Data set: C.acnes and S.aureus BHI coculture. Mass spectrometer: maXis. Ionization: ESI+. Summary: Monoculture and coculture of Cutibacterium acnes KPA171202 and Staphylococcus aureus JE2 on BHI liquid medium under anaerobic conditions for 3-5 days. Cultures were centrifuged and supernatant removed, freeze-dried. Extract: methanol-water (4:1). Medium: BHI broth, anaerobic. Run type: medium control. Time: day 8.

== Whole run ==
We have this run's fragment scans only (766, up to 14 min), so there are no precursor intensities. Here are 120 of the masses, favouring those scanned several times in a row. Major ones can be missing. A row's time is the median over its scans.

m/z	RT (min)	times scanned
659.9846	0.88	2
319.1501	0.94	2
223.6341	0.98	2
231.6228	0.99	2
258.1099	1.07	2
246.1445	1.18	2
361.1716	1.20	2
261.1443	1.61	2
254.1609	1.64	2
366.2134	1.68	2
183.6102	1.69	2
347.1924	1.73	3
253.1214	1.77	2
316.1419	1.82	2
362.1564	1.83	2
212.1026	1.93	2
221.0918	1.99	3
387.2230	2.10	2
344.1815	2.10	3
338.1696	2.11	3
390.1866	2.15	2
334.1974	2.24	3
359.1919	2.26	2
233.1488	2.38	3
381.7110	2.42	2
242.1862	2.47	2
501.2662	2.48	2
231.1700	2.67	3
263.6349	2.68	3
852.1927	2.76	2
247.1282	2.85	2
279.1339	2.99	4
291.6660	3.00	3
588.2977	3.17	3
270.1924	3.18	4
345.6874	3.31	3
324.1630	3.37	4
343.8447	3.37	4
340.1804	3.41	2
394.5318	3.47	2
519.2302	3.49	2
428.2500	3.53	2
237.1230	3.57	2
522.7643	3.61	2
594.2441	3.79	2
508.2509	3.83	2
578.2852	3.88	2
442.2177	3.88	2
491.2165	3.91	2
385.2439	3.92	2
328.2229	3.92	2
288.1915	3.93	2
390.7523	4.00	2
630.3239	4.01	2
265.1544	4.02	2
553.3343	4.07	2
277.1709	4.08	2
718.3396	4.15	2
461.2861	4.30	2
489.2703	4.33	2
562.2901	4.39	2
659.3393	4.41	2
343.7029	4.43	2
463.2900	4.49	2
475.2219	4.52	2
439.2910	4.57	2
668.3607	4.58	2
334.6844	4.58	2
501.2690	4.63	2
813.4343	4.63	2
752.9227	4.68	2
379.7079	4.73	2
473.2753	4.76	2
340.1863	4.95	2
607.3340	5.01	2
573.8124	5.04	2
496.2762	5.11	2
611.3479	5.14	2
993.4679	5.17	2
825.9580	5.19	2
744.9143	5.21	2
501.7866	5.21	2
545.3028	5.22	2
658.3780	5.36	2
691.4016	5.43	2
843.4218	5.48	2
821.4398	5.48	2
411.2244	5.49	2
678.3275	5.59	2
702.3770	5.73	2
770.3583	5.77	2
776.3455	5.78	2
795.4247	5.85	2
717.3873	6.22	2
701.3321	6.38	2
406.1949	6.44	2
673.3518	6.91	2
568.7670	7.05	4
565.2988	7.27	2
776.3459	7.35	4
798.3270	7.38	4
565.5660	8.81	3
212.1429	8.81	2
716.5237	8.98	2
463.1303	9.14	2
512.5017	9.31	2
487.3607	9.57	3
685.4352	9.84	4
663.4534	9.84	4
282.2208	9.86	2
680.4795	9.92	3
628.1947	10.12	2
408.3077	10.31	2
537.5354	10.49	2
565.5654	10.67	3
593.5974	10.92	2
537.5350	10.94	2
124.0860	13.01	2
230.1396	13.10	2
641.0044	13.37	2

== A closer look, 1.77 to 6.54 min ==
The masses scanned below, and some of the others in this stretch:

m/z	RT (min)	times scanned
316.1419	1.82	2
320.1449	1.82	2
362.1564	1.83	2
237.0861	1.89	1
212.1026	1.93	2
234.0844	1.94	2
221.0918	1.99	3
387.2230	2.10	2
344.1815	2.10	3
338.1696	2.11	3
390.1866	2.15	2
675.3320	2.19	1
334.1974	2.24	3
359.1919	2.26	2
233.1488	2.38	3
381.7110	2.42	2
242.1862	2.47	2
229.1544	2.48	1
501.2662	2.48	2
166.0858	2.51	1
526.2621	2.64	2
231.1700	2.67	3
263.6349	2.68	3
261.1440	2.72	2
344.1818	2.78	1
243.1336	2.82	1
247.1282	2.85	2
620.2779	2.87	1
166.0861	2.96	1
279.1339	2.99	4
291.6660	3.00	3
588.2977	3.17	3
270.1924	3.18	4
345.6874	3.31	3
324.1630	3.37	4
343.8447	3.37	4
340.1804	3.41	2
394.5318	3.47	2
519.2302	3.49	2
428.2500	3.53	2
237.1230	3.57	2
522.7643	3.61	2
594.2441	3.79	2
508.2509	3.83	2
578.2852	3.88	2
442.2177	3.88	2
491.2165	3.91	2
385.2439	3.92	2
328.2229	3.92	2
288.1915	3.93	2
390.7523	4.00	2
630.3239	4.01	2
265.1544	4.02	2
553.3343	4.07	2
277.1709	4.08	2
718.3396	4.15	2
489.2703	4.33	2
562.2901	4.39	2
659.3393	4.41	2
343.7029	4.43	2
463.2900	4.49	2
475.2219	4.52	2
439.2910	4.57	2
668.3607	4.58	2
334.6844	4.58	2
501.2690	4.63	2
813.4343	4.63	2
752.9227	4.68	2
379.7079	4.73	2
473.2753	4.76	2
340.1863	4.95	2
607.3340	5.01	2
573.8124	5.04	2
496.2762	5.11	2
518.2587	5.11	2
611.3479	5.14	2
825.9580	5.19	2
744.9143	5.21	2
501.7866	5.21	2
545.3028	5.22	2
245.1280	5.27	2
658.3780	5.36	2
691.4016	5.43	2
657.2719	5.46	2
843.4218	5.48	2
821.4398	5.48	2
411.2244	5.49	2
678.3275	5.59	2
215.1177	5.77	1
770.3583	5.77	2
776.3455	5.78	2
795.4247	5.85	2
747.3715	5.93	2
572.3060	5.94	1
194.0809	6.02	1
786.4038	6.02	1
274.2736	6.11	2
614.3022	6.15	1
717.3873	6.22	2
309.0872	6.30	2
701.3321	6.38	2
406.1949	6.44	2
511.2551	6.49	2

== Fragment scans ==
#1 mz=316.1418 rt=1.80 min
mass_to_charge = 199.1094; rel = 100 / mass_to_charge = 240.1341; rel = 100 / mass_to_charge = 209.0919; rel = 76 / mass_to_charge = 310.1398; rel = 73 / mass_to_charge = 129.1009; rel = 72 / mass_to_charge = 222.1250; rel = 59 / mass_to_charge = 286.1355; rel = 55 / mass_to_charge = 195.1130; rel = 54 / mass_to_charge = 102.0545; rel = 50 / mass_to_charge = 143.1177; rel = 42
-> By mass alone: 143.1177 C7H15N2O+, 102.0545 C4H8NO2+. Formula candidates: C13H23N3O4P+ 0.10. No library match.

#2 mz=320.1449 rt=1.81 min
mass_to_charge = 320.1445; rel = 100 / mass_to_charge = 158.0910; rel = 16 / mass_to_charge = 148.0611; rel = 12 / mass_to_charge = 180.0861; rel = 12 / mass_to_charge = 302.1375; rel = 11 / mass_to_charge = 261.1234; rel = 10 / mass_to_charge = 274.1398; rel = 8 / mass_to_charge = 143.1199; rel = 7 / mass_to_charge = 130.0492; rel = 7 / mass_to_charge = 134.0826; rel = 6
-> Mass differences fit CH2O2 to 274.1398, C6H10O5 to 158.0910. By mass alone: 158.0910 C6H12N3O2+, 148.0611 C6H6N5+, 130.0492 C5H8NO3+. Formula: undetermined. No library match.

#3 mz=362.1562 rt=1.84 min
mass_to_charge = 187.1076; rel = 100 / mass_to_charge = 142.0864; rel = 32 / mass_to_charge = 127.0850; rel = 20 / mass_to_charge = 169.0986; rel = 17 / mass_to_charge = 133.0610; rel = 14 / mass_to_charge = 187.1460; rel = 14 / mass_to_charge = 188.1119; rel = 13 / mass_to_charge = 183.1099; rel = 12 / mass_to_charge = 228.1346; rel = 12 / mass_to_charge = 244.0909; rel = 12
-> [M+H]+ of C14H23N3O8; a weak lead is Asp-Val-Glu, CC(C)C(NC(=O)C(N)CC(=O)O)C(=O)NC(CCC(=O)O)C(=O)O or something close to it. Estimated probability 0.51.
Peak assignments:
- 244.0909: C9H14N3O5+
- 187.1076: C8H15N2O3+
- 142.0864: C7H12NO2+
- 133.0610: C4H9N2O3+
- 127.0850: C6H11N2O+
Structure candidates for C14H23N3O8 [M+H]+, most likely first:
- Asp-Val-Glu, CC(C)C(NC(=O)C(N)CC(=O)O)C(=O)NC(CCC(=O)O)C(=O)O 33%
- not listed 67%

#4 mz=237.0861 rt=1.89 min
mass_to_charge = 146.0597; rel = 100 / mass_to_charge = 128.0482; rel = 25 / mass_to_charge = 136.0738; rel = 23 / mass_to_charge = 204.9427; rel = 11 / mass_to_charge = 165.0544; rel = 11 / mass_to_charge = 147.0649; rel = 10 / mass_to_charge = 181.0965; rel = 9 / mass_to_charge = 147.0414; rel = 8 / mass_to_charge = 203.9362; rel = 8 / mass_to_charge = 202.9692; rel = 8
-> Likely formula C11H12N2O4 ([M+H]+, ion C11H13N2O4+). Estimated probability 0.82.
Peak assignments:
- 181.0965: C9H13N2O2+ loss of C2O2
- 165.0544: C9H9O3+ loss of C2H4N2O
- 146.0597: C9H8NO+ loss of C2H5NO3
- 128.0482: C9H6N+
Structure candidates for C11H12N2O4 [M+H]+, most likely first:
- Formylkynurenine, NC(CC(=O)c1ccccc1NC=O)C(=O)O 10%
- not listed 90%

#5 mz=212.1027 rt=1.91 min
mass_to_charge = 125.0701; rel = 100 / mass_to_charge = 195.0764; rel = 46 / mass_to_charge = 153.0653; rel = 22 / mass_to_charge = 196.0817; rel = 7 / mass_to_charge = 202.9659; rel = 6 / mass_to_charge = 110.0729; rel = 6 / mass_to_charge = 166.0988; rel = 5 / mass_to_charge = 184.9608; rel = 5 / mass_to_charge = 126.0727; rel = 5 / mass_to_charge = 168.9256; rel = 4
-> Likely formula C9H13N3O3 ([M+H]+, ion C9H14N3O3+). Estimated probability 0.90. Class: Carboxylic acids and derivatives. This scan alone may not settle the call.
Peak assignments:
- 195.0764: C9H11N2O3+ loss of NH3
- 153.0653: C7H9N2O2+ loss of C2H5NO
- 125.0701: C6H9N2O+ loss of C3H5NO2

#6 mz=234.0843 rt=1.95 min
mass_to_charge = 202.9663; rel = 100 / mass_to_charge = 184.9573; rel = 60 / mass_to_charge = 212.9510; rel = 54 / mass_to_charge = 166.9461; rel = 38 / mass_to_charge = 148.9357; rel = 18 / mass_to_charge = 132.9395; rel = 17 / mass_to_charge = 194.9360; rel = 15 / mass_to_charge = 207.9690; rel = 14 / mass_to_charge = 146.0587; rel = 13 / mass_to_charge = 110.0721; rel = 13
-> Comes out with scan 5, and together they fit one molecule, C9H13N3O3, as [M+H]+ there and [M+Na]+ here. Going by this scan only: Likely inorganic or metal-containing ion. Estimated probability 0.80.

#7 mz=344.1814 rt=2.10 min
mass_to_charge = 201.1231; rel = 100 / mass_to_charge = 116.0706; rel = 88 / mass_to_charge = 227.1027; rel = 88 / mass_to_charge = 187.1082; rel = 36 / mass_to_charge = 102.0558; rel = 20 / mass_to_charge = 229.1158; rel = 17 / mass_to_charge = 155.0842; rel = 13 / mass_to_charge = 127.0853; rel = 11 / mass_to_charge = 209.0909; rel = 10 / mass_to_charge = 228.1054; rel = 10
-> Best ion formula, uncertain: C15H26N3O6+. Estimated probability 0.87.
Peak assignments:
- 209.0909: C10H13N2O3+
- 201.1231: C9H17N2O3+
- 155.0842: C12H11+
- 127.0853: C6H11N2O+
- 116.0706: C5H10NO2+

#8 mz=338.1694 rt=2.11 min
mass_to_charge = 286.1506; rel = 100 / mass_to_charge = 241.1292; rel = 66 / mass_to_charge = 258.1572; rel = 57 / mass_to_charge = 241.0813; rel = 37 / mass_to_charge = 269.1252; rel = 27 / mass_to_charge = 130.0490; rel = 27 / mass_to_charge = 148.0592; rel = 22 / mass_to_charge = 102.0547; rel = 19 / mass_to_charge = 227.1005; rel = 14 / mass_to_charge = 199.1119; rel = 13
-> By mass alone: 130.0490 C5H8NO3+, 102.0547 C4H8NO2+. Formula: undetermined. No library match.

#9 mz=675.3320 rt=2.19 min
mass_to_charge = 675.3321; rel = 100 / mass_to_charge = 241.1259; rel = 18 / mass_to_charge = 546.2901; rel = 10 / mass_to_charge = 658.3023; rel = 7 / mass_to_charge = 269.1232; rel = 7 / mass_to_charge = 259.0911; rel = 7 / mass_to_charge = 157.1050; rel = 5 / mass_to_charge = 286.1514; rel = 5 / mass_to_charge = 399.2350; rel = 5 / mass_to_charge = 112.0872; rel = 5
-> Mass differences fit NH3 to 658.3023. Formula: undetermined. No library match.

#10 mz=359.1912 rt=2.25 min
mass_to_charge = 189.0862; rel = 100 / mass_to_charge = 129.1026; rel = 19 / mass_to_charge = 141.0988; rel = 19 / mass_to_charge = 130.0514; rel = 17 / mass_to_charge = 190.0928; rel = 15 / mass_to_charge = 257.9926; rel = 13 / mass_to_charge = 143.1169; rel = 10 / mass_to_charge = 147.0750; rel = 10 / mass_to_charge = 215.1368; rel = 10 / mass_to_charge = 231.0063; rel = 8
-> Formula: undetermined. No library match.

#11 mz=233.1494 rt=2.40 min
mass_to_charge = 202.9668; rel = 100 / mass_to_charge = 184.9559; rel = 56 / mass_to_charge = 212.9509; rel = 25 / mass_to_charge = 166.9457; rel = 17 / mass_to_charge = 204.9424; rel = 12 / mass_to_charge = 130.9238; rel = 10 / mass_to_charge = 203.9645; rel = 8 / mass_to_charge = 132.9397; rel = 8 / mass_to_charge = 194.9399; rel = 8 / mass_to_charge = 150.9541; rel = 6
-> Likely inorganic or metal-containing ion. Estimated probability 0.80.

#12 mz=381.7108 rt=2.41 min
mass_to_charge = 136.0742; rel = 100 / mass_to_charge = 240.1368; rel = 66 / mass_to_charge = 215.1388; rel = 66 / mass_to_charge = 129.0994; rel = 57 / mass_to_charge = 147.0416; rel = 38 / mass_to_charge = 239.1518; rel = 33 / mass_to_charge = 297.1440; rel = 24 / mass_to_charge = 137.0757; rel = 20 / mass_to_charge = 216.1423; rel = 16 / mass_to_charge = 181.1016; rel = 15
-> Formula: undetermined. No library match.

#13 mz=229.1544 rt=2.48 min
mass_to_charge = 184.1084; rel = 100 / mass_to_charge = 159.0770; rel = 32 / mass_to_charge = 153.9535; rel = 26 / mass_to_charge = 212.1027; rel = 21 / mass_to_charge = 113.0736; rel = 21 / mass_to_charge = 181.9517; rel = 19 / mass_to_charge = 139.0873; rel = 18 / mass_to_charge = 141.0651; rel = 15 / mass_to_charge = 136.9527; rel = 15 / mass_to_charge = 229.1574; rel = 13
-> The ion is C11H21N2O3+. Possibly formed in the source.

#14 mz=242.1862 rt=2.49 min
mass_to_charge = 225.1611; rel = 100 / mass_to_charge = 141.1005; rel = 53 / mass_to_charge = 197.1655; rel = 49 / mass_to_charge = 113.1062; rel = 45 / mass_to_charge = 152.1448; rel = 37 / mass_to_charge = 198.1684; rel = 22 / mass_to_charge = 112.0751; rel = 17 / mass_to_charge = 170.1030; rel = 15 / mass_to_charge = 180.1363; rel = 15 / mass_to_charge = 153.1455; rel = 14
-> By mass alone: 170.1030 C6H12N5O+, 113.1062 C6H13N2+, 112.0751 C6H10NO+. Formula: undetermined. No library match.

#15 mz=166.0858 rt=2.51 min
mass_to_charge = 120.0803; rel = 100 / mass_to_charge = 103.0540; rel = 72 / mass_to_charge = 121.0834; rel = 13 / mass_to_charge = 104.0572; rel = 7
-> Likely Phenylalanine, NC(Cc1ccccc1)C(=O)O or a close isomer (C9H11NO2, [M+H]+). Estimated probability 0.73. Class: Carboxylic acids and derivatives.
Peak assignments:
- 120.0803: C8H10N+ loss of CH2O2
- 103.0540: C8H7+ loss of CH5NO2
Structure candidates for C9H11NO2 [M+H]+, most likely first:
- Phenylalanine, NC(Cc1ccccc1)C(=O)O 46%
- not listed 54%

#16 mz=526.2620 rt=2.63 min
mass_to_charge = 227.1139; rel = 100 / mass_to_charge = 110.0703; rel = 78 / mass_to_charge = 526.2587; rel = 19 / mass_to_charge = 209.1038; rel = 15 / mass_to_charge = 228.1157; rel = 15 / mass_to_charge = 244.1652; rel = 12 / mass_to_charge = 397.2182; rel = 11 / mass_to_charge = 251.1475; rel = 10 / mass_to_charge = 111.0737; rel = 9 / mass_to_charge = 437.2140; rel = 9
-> [M+H]+ of C22H35N7O8; a weak lead is CC(C)CC(NC(=O)CNC(=O)C(N)CCC(=O)O)C(=O)NC(Cc1cnc[nH]1)C(=O)NC(C)C(=O)O or something close to it. Estimated probability 0.52. Class: Polypeptides.
Peak assignments:
- 526.2587: precursor
- 397.2182: C17H29N6O5+
- 251.1475: C11H23O6+
- 244.1652: C11H22N3O3+
- 209.1038: C11H15NO3+•
- 110.0703: C5H8N3+
Structure candidates for C22H35N7O8 [M+H]+, most likely first:
- CC(C)CC(NC(=O)CNC(=O)C(N)CCC(=O)O)C(=O)NC(Cc1cnc[nH]1)C(=O)NC(C)C(=O)O 24%
- CCC(C)C(NC(=O)CNC(=O)C(N)CCC(=O)O)C(=O)NC(Cc1cnc[nH]1)C(=O)NC(C)C(=O)O (in silico) 3%
- not listed 73%

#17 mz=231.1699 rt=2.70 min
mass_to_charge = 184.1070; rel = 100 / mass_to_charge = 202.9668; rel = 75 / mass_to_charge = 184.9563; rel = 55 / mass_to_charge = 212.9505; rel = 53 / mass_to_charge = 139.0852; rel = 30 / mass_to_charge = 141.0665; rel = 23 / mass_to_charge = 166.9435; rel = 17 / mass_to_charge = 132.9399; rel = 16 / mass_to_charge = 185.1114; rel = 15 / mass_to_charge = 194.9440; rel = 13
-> Likely inorganic or metal-containing ion. This scan alone may not settle the call. Estimated probability 0.78.

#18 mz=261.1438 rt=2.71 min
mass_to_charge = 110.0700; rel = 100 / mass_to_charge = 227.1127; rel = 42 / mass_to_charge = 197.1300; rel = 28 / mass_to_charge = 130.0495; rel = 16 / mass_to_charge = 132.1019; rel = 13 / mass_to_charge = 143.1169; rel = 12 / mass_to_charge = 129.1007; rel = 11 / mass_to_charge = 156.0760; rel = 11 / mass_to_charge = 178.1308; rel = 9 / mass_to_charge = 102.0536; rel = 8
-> Best ion formula, uncertain: C11H21N2O5+. This scan alone may not settle the call.

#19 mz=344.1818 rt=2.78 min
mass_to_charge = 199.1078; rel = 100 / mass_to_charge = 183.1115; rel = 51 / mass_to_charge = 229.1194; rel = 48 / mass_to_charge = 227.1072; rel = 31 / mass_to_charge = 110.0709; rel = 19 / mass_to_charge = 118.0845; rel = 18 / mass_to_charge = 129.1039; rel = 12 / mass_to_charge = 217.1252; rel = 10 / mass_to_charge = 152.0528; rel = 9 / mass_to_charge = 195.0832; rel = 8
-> Likely formula C15H25N3O6 ([M+H]+, ion C15H26N3O6+). Estimated probability 0.89. Class: Carboxylic acids and derivatives.
Peak assignments:
- 229.1194: C13H15N3O+•
- 199.1078: C9H15N2O3+
- 183.1115: C9H15N2O2+
- 110.0709: C5H8N3+

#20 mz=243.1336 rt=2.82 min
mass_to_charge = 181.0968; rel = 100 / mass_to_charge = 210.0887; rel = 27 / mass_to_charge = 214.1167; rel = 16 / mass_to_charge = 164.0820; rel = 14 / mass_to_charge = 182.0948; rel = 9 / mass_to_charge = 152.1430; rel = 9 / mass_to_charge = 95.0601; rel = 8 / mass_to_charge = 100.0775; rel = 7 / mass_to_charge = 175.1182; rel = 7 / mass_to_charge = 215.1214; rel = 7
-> Best ion formula, uncertain: C11H19N2O4+. This scan alone may not settle the call. Estimated probability 0.70.
Peak assignments:
- 181.0968: C9H13N2O2+ loss of C2H6O2
- 164.0820: C10H12O2+•
- 152.1430: C10H18N+ loss of CHNO4
- 95.0601: C5H7N2+

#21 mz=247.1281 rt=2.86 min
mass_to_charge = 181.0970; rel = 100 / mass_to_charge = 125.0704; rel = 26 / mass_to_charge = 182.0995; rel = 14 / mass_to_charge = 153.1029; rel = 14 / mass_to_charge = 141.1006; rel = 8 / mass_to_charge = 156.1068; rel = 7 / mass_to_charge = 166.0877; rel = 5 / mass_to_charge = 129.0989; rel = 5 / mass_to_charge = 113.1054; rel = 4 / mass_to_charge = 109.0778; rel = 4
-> Best ion formula, uncertain: C10H19N2O5+. This scan alone may not settle the call. Estimated probability 0.85.
Peak assignments:
- 181.0970: C9H13N2O2+
- 141.1006: C7H13N2O+
- 125.0704: C6H9N2O+

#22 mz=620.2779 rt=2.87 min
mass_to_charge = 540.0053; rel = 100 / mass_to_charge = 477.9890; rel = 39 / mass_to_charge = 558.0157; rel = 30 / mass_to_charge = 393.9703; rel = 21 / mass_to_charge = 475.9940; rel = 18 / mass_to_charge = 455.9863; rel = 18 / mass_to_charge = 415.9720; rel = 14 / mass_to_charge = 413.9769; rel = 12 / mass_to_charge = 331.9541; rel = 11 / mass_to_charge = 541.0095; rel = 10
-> Best ion formula, uncertain: C25H42N5O13+. This scan alone may not settle the call. Some main peaks are unassigned, so the spectrum may be mixed.

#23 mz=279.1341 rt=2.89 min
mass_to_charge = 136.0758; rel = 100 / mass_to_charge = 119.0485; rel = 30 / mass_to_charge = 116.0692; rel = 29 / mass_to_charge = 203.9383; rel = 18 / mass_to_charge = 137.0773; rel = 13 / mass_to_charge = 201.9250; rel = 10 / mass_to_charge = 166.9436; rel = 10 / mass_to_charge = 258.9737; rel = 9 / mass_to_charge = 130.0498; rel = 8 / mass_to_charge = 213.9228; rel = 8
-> Likely formula C14H18N2O4 ([M+H]+, ion C14H19N2O4+). Estimated probability 0.82. Class: Carboxylic acids and derivatives.
Peak assignments:
- 136.0758: C8H10NO+
- 130.0498: C5H8NO3+
- 119.0485: C8H7O+
- 116.0692: C5H10NO2+

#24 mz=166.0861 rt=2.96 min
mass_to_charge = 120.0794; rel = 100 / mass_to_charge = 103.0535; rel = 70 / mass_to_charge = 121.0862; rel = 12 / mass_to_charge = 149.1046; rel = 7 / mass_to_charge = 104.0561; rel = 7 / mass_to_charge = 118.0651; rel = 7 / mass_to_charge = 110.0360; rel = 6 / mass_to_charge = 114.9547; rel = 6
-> Likely Phenylalanine, NC(Cc1ccccc1)C(=O)O (C9H11NO2, [M+H]+). Estimated probability 0.86. Class: Carboxylic acids and derivatives.
Peak assignments:
- 120.0794: C8H10N+ phenylalanine immonium
- 118.0651: C8H8N+ loss of CH4O2
- 103.0535: C8H7+ loss of CH5NO2
Structure candidates for C9H11NO2 [M+H]+, most likely first:
- Phenylalanine, NC(Cc1ccccc1)C(=O)O 86%
- not listed 14%

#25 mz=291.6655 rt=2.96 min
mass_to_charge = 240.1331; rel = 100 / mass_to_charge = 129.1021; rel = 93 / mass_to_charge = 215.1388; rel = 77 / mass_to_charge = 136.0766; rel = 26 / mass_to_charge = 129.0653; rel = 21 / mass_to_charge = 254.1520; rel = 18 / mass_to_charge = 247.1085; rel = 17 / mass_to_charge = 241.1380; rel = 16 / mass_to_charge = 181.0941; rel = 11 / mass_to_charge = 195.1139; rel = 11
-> Formula: undetermined. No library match.

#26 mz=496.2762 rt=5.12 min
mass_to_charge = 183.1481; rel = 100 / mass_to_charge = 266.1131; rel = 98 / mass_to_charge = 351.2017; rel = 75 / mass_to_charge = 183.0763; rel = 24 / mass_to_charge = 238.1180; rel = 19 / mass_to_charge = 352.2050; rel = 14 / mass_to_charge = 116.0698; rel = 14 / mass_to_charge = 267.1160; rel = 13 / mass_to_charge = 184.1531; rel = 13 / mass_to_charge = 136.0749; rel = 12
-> Likely formula C23H37N5O7 ([M+H]+, ion C23H38N5O7+). Estimated probability 0.98. Class: Polypeptides.
Peak assignments:
- 351.2017: C17H27N4O4+
- 266.1131: C12H16N3O4+
- 238.1180: C11H16N3O3+
- 183.1481: C10H19N2O+
- 183.0763: C8H11N2O3+
- 136.0749: C8H10NO+
- 116.0698: C5H10NO2+
Structure candidates for C23H37N5O7 [M+H]+, most likely first:
- CCC(C)C(NC(=O)C1CCCN1C(=O)CNC(=O)C1CCC(=O)N1)C(=O)NC(C(=O)O)C(C)C (in silico) 8%
- CC(C)CC(NC(=O)C1CCCN1C(=O)CNC(=O)C1CCC(=O)N1)C(=O)NC(C(=O)O)C(C)C (in silico) 5%
- not listed 87%

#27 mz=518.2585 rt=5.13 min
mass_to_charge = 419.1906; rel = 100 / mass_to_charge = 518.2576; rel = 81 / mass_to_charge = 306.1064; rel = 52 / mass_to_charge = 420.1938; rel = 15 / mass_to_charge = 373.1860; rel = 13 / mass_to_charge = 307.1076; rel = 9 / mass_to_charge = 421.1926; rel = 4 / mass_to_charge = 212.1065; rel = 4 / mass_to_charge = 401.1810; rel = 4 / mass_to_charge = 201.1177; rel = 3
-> Appears at about the same time as scan 26, and the two masses fit one molecule, C23H37N5O7, as [M+H]+ there and [M+Na]+ here. So this ion is probably C23H37N5NaO7+.
Peak assignments:
- 518.2576: precursor
- 419.1906: C20H27N4O6+
- 306.1064: C14H16N3O5+
- 212.1065: C14H14NO+
Structure candidates for C23H37N5O7 [M+Na]+, most likely first:
- CCC(C)C(NC(=O)C1CCCN1C(=O)CNC(=O)C1CCC(=O)N1)C(=O)NC(C(=O)O)C(C)C (in silico) 15%
- CC(C)CC(NC(=O)C1CCCN1C(=O)CNC(=O)C1CCC(=O)N1)C(=O)NC(C(=O)O)C(C)C (in silico) 7%
- not listed 78%

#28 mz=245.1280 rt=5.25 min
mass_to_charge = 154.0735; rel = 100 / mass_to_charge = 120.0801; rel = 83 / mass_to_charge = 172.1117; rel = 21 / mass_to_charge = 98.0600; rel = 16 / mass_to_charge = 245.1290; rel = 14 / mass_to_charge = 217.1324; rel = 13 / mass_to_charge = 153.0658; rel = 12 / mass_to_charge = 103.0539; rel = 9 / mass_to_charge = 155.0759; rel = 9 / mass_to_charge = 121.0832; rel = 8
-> The ion is C14H17N2O2+. Estimated probability 1.00. Class: Carboxylic acids and derivatives.
Peak assignments:
- 245.1290: precursor
- 217.1324: C13H17N2O+ loss of CO
- 172.1117: C12H14N+ loss of C2H3NO2
- 154.0735: C7H10N2O2+•
- 153.0658: C7H9N2O2+ loss of C7H8
- 120.0801: C8H10N+
- 103.0539: C8H7+
- 98.0600: C5H8NO+

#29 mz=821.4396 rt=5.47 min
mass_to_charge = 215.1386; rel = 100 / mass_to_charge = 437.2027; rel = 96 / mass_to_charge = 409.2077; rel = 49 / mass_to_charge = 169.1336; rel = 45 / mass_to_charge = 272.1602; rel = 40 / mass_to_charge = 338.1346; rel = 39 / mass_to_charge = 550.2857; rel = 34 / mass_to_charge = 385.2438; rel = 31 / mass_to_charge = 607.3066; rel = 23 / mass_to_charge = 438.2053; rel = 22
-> Likely formula C38H60N8O12 ([M+H]+, ion C38H61N8O12+). Estimated probability 0.93. Class: Polypeptides.
Peak assignments:
- 215.1386: C10H19N2O3+
- 169.1336: C9H17N2O+
Structure candidates for C38H60N8O12 [M+H]+, most likely first:
- CC(C)CC(NC(=O)C(NC(=O)C1CCCN1C(=O)C(CCC(=O)O)NC(=O)C1CCC(=O)N1)C(C)C)C(=O)NCC(=O)N1CCCC1C(=O)NC(C(=O)O)C(C)C (in silico) 20%
- not listed 80%

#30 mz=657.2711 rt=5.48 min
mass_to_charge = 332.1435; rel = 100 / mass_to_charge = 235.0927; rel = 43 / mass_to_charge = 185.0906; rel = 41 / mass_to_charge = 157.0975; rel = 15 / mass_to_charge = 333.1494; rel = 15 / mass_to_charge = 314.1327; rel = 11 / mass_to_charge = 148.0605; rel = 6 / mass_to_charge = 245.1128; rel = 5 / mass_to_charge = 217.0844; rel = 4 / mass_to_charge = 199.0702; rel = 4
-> The ion is C27H41N6O13+. Estimated probability 0.96. Class: Peptidomimetics.
Peak assignments:
- 332.1435: C13H22N3O7+
- 314.1327: C13H20N3O6+
- 235.0927: C9H11N6O2+
- 217.0844: C13H13O3+
- 185.0906: C8H13N2O3+

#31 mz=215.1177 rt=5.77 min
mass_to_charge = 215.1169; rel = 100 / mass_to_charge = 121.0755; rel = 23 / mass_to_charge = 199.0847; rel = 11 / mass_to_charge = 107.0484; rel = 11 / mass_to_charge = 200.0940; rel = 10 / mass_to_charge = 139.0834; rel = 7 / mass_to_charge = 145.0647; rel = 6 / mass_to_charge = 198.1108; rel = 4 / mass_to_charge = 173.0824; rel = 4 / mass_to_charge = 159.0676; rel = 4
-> Likely formula C13H14N2O ([M+H]+, ion C13H15N2O+). Estimated probability 0.92.
Peak assignments:
- 215.1169: precursor
- 200.0940: C12H12N2O+•
- 199.0847: C12H11N2O+ loss of CH4
- 173.0824: C11H11NO+•
- 159.0676: C10H9NO+•
- 145.0647: C10H9O+ loss of C3H6N2
- 121.0755: C7H9N2+ loss of C6H6O
- 107.0484: C7H7O+

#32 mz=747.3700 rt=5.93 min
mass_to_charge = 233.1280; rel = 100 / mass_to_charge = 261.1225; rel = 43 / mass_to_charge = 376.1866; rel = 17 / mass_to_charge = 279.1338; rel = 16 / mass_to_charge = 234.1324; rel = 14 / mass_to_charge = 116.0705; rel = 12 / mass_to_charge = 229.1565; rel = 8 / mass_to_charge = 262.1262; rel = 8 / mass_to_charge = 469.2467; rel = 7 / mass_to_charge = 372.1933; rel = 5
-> Likely formula C39H50N6O9 ([M+H]+, ion C39H51N6O9+). Estimated probability 0.92. Class: Polypeptides.
Peak assignments:
- 469.2467: C30H33N2O3+
- 372.1933: C25H26NO2+
- 261.1225: C14H17N2O3+
- 233.1280: C13H17N2O2+
- 116.0705: C5H10NO2+

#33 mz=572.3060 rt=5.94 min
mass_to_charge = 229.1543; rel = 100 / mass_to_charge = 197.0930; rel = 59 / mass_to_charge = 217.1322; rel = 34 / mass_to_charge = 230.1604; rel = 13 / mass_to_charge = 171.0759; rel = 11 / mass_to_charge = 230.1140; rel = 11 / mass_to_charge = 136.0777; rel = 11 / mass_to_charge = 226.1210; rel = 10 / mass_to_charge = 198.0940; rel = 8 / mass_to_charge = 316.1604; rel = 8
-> Likely formula C29H41N5O7 ([M+H]+, ion C29H42N5O7+). Estimated probability 0.90.
Peak assignments:
- 316.1604: C12H22N5O5+
- 229.1543: C11H21N2O3+
- 226.1210: C15H16NO+
- 217.1322: C13H17N2O+
- 197.0930: C12H11N3+•
- 171.0759: C7H11N2O3+

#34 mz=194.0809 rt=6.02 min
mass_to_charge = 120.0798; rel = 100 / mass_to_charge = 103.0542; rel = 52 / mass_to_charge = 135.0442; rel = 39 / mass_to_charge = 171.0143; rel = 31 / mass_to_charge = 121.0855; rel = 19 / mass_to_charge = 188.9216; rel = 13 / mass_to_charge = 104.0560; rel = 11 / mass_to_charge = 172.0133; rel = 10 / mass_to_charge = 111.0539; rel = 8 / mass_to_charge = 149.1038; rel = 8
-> Tentatively N-Formyl-phenylalanine, O=CNC(Cc1ccccc1)C(=O)O (C10H11NO3, [M+H]+). This scan alone may not settle the call. Estimated probability 0.63.
Peak assignments:
- 135.0442: C8H7O2+ loss of C2H5NO
- 120.0798: C8H10N+ loss of C2H2O3
- 103.0542: C8H7+ loss of C2H5NO3
Structure candidates for C10H11NO3 [M+H]+, most likely first:
- N-Formyl-phenylalanine, O=CNC(Cc1ccccc1)C(=O)O 63%
- (2-formamido-1-phenylethyl) formate, O=CNCC(OC=O)c1ccccc1 3%
- not listed 34%

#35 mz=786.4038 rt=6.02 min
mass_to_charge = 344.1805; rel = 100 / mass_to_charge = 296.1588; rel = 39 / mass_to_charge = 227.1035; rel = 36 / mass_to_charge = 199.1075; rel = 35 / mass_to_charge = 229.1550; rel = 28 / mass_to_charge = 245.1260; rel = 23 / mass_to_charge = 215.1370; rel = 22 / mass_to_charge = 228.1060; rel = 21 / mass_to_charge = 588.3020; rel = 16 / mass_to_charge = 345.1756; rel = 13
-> Likely formula C38H55N7O11 ([M+H]+, ion C38H56N7O11+). This scan alone may not settle the call. Estimated probability 0.73.
Peak assignments:
- 345.1756: C14H25N4O6+
- 296.1588: C14H22N3O4+
- 245.1260: C12H15N5O+•
- 228.1060: C7H18NO7+
- 227.1035: C11H11N6+
- 199.1075: C9H15N2O3+

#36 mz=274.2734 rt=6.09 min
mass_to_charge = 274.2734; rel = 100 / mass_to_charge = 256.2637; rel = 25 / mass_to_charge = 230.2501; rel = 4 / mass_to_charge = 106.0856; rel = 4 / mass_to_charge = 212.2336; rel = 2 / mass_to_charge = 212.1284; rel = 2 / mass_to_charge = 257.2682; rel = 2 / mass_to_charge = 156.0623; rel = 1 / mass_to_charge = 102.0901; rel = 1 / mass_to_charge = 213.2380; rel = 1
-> The ion is C16H36NO2+. This scan alone may not settle the call.

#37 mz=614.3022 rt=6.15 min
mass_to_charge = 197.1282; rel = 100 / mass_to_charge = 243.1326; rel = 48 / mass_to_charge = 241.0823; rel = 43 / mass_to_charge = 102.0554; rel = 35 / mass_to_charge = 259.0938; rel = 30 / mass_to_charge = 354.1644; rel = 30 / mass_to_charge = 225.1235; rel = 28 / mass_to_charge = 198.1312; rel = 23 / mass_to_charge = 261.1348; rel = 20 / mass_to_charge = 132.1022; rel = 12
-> The ion is C27H44N5O11+. Estimated probability 0.91.
Peak assignments:
- 354.1644: C16H24N3O6+
- 261.1348: C15H19NO3+•
- 259.0938: C13H13N3O3+•
- 243.1326: C11H19N2O4+
- 197.1282: C10H17N2O2+
- 132.1022: C6H14NO2+
- 102.0554: C4H8NO2+

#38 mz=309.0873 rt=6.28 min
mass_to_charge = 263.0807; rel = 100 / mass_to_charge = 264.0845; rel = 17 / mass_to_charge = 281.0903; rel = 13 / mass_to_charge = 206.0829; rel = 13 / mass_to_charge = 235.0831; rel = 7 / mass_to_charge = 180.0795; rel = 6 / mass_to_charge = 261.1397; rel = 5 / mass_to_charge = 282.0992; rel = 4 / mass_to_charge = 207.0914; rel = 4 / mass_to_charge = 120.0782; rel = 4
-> Likely Flazin, O=C(O)c1cc2c([nH]c3ccccc32)c(-c2ccc(CO)o2)n1 (C17H12N2O4, [M+H]+). Estimated probability 0.79. Class: Harmala alkaloids.
Peak assignments:
- 281.0903: C16H13N2O3+ loss of CO
- 263.0807: C16H11N2O2+ loss of CH2O2
- 206.0829: C14H10N2+•
- 180.0795: C13H10N+
Structure candidates for C17H12N2O4 [M+H]+, most likely first:
- Flazin, O=C(O)c1cc2c([nH]c3ccccc32)c(-c2ccc(CO)o2)n1 79%
- not listed 21%

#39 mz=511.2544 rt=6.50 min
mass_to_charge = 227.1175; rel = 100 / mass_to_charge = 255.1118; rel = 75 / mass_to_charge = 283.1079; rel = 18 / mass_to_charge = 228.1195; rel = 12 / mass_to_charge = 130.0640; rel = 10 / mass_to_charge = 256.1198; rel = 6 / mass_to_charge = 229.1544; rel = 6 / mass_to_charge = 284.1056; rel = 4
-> Likely formula C27H34N4O6 ([M+H]+, ion C27H35N4O6+). Estimated probability 0.93.
Peak assignments:
- 255.1118: C15H15N2O2+
- 229.1544: C11H21N2O3+
- 227.1175: C14H15N2O+
- 130.0640: C9H8N+

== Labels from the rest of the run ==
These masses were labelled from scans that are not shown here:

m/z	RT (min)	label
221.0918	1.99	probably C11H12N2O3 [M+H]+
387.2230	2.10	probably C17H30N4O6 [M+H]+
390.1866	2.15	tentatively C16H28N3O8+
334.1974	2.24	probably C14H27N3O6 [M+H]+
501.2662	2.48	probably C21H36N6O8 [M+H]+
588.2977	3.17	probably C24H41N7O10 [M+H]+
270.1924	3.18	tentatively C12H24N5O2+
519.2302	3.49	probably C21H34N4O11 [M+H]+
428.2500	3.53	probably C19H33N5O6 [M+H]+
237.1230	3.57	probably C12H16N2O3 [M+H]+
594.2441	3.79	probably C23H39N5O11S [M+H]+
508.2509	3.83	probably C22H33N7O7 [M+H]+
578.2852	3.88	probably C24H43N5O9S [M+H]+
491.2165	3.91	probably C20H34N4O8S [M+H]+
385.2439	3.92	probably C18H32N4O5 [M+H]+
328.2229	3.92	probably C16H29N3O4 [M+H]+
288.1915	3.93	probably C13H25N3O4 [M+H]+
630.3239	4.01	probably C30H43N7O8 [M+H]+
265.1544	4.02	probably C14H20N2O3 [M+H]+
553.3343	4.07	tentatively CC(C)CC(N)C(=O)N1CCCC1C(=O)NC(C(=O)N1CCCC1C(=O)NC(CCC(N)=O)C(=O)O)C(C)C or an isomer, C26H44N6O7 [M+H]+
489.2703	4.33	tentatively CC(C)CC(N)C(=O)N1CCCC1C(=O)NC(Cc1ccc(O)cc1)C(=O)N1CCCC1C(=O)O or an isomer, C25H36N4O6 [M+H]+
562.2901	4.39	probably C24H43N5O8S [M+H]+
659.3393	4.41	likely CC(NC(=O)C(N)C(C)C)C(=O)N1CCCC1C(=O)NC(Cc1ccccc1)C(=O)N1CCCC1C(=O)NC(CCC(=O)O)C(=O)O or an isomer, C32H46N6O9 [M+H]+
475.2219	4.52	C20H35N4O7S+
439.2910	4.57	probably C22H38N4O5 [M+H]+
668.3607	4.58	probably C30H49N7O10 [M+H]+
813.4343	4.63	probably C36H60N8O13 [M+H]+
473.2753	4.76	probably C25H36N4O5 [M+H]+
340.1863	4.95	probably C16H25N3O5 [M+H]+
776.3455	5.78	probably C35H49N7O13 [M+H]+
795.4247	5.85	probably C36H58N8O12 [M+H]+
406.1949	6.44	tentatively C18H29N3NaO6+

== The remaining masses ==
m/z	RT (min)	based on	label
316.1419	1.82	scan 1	unlabelled
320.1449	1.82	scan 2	unlabelled
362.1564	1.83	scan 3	tentatively Asp-Val-Glu or an isomer, C14H23N3O8 [M+H]+
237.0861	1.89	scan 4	probably C11H12N2O4 [M+H]+
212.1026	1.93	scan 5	probably C9H13N3O3 [M+H]+
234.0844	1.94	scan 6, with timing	probably [M+Na]+ of the molecule that gives 212.1026 (C9H13N3O3)
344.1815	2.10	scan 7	tentatively C15H26N3O6+
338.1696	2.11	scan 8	unlabelled
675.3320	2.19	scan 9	unlabelled
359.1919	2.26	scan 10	unlabelled
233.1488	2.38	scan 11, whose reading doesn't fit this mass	unlabelled
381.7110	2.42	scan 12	unlabelled
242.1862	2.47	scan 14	unlabelled
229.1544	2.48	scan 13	probably C11H21N2O3+
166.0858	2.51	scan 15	likely Phenylalanine or an isomer, C9H11NO2 [M+H]+
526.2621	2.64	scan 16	tentatively CC(C)CC(NC(=O)CNC(=O)C(N)CCC(=O)O)C(=O)NC(Cc1cnc[nH]1)C(=O)NC(C)C(=O)O or an isomer, C22H35N7O8 [M+H]+
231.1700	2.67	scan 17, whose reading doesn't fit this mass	unlabelled
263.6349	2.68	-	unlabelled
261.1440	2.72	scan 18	tentatively C11H21N2O5+
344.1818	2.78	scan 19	probably C15H25N3O6 [M+H]+
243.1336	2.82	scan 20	tentatively C11H19N2O4+
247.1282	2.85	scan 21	tentatively C10H19N2O5+
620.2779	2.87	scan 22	tentatively C25H42N5O13+ (the spectrum may be mixed)
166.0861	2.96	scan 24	likely Phenylalanine, C9H11NO2 [M+H]+
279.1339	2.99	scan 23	probably C14H18N2O4 [M+H]+
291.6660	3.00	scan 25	unlabelled
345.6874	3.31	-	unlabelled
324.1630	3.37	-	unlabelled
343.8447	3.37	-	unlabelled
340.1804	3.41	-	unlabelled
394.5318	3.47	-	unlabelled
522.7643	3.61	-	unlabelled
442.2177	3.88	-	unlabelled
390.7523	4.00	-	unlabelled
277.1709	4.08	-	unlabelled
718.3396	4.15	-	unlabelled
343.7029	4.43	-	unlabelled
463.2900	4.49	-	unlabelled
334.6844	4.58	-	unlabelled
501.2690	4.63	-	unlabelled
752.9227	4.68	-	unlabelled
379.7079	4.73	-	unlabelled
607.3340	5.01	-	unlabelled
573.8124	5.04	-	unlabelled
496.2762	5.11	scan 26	probably C23H37N5O7 [M+H]+
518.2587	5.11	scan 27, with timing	probably [M+Na]+ of the molecule that gives 496.2762 (C23H37N5O7)
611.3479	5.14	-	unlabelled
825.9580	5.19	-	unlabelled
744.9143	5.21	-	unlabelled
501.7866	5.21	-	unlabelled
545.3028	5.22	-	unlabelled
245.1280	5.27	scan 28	C14H17N2O2+
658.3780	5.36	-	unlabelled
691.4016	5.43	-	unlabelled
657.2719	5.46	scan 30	C27H41N6O13+
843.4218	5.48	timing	probably [M+Na]+ of the molecule that gives 821.4398 (C38H60N8O12)
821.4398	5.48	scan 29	probably C38H60N8O12 [M+H]+
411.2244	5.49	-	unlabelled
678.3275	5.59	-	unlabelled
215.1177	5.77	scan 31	probably C13H14N2O [M+H]+
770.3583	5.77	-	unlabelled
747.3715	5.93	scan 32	probably C39H50N6O9 [M+H]+
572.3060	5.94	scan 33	probably C29H41N5O7 [M+H]+
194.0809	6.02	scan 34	tentatively N-Formyl-phenylalanine, C10H11NO3 [M+H]+
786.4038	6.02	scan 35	probably C38H55N7O11 [M+H]+
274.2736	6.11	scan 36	probably C16H36NO2+
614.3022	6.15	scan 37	C27H44N5O11+
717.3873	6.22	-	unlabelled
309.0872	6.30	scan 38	likely Flazin, C17H12N2O4 [M+H]+
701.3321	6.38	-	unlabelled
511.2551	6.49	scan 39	probably C27H34N4O6 [M+H]+

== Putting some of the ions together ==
- At 1.93 min, 2 masses probably come from one molecule, C9H13N3O3: 212.1026 [M+H]+ and 234.0844 [M+Na]+.
- At 5.11 min, 2 masses probably come from one molecule, C23H37N5O7: 496.2762 [M+H]+ and 518.2587 [M+Na]+.
- At 5.48 min, 2 masses probably come from one molecule, C38H60N8O12: 821.4398 [M+H]+ and 843.4218 [M+Na]+.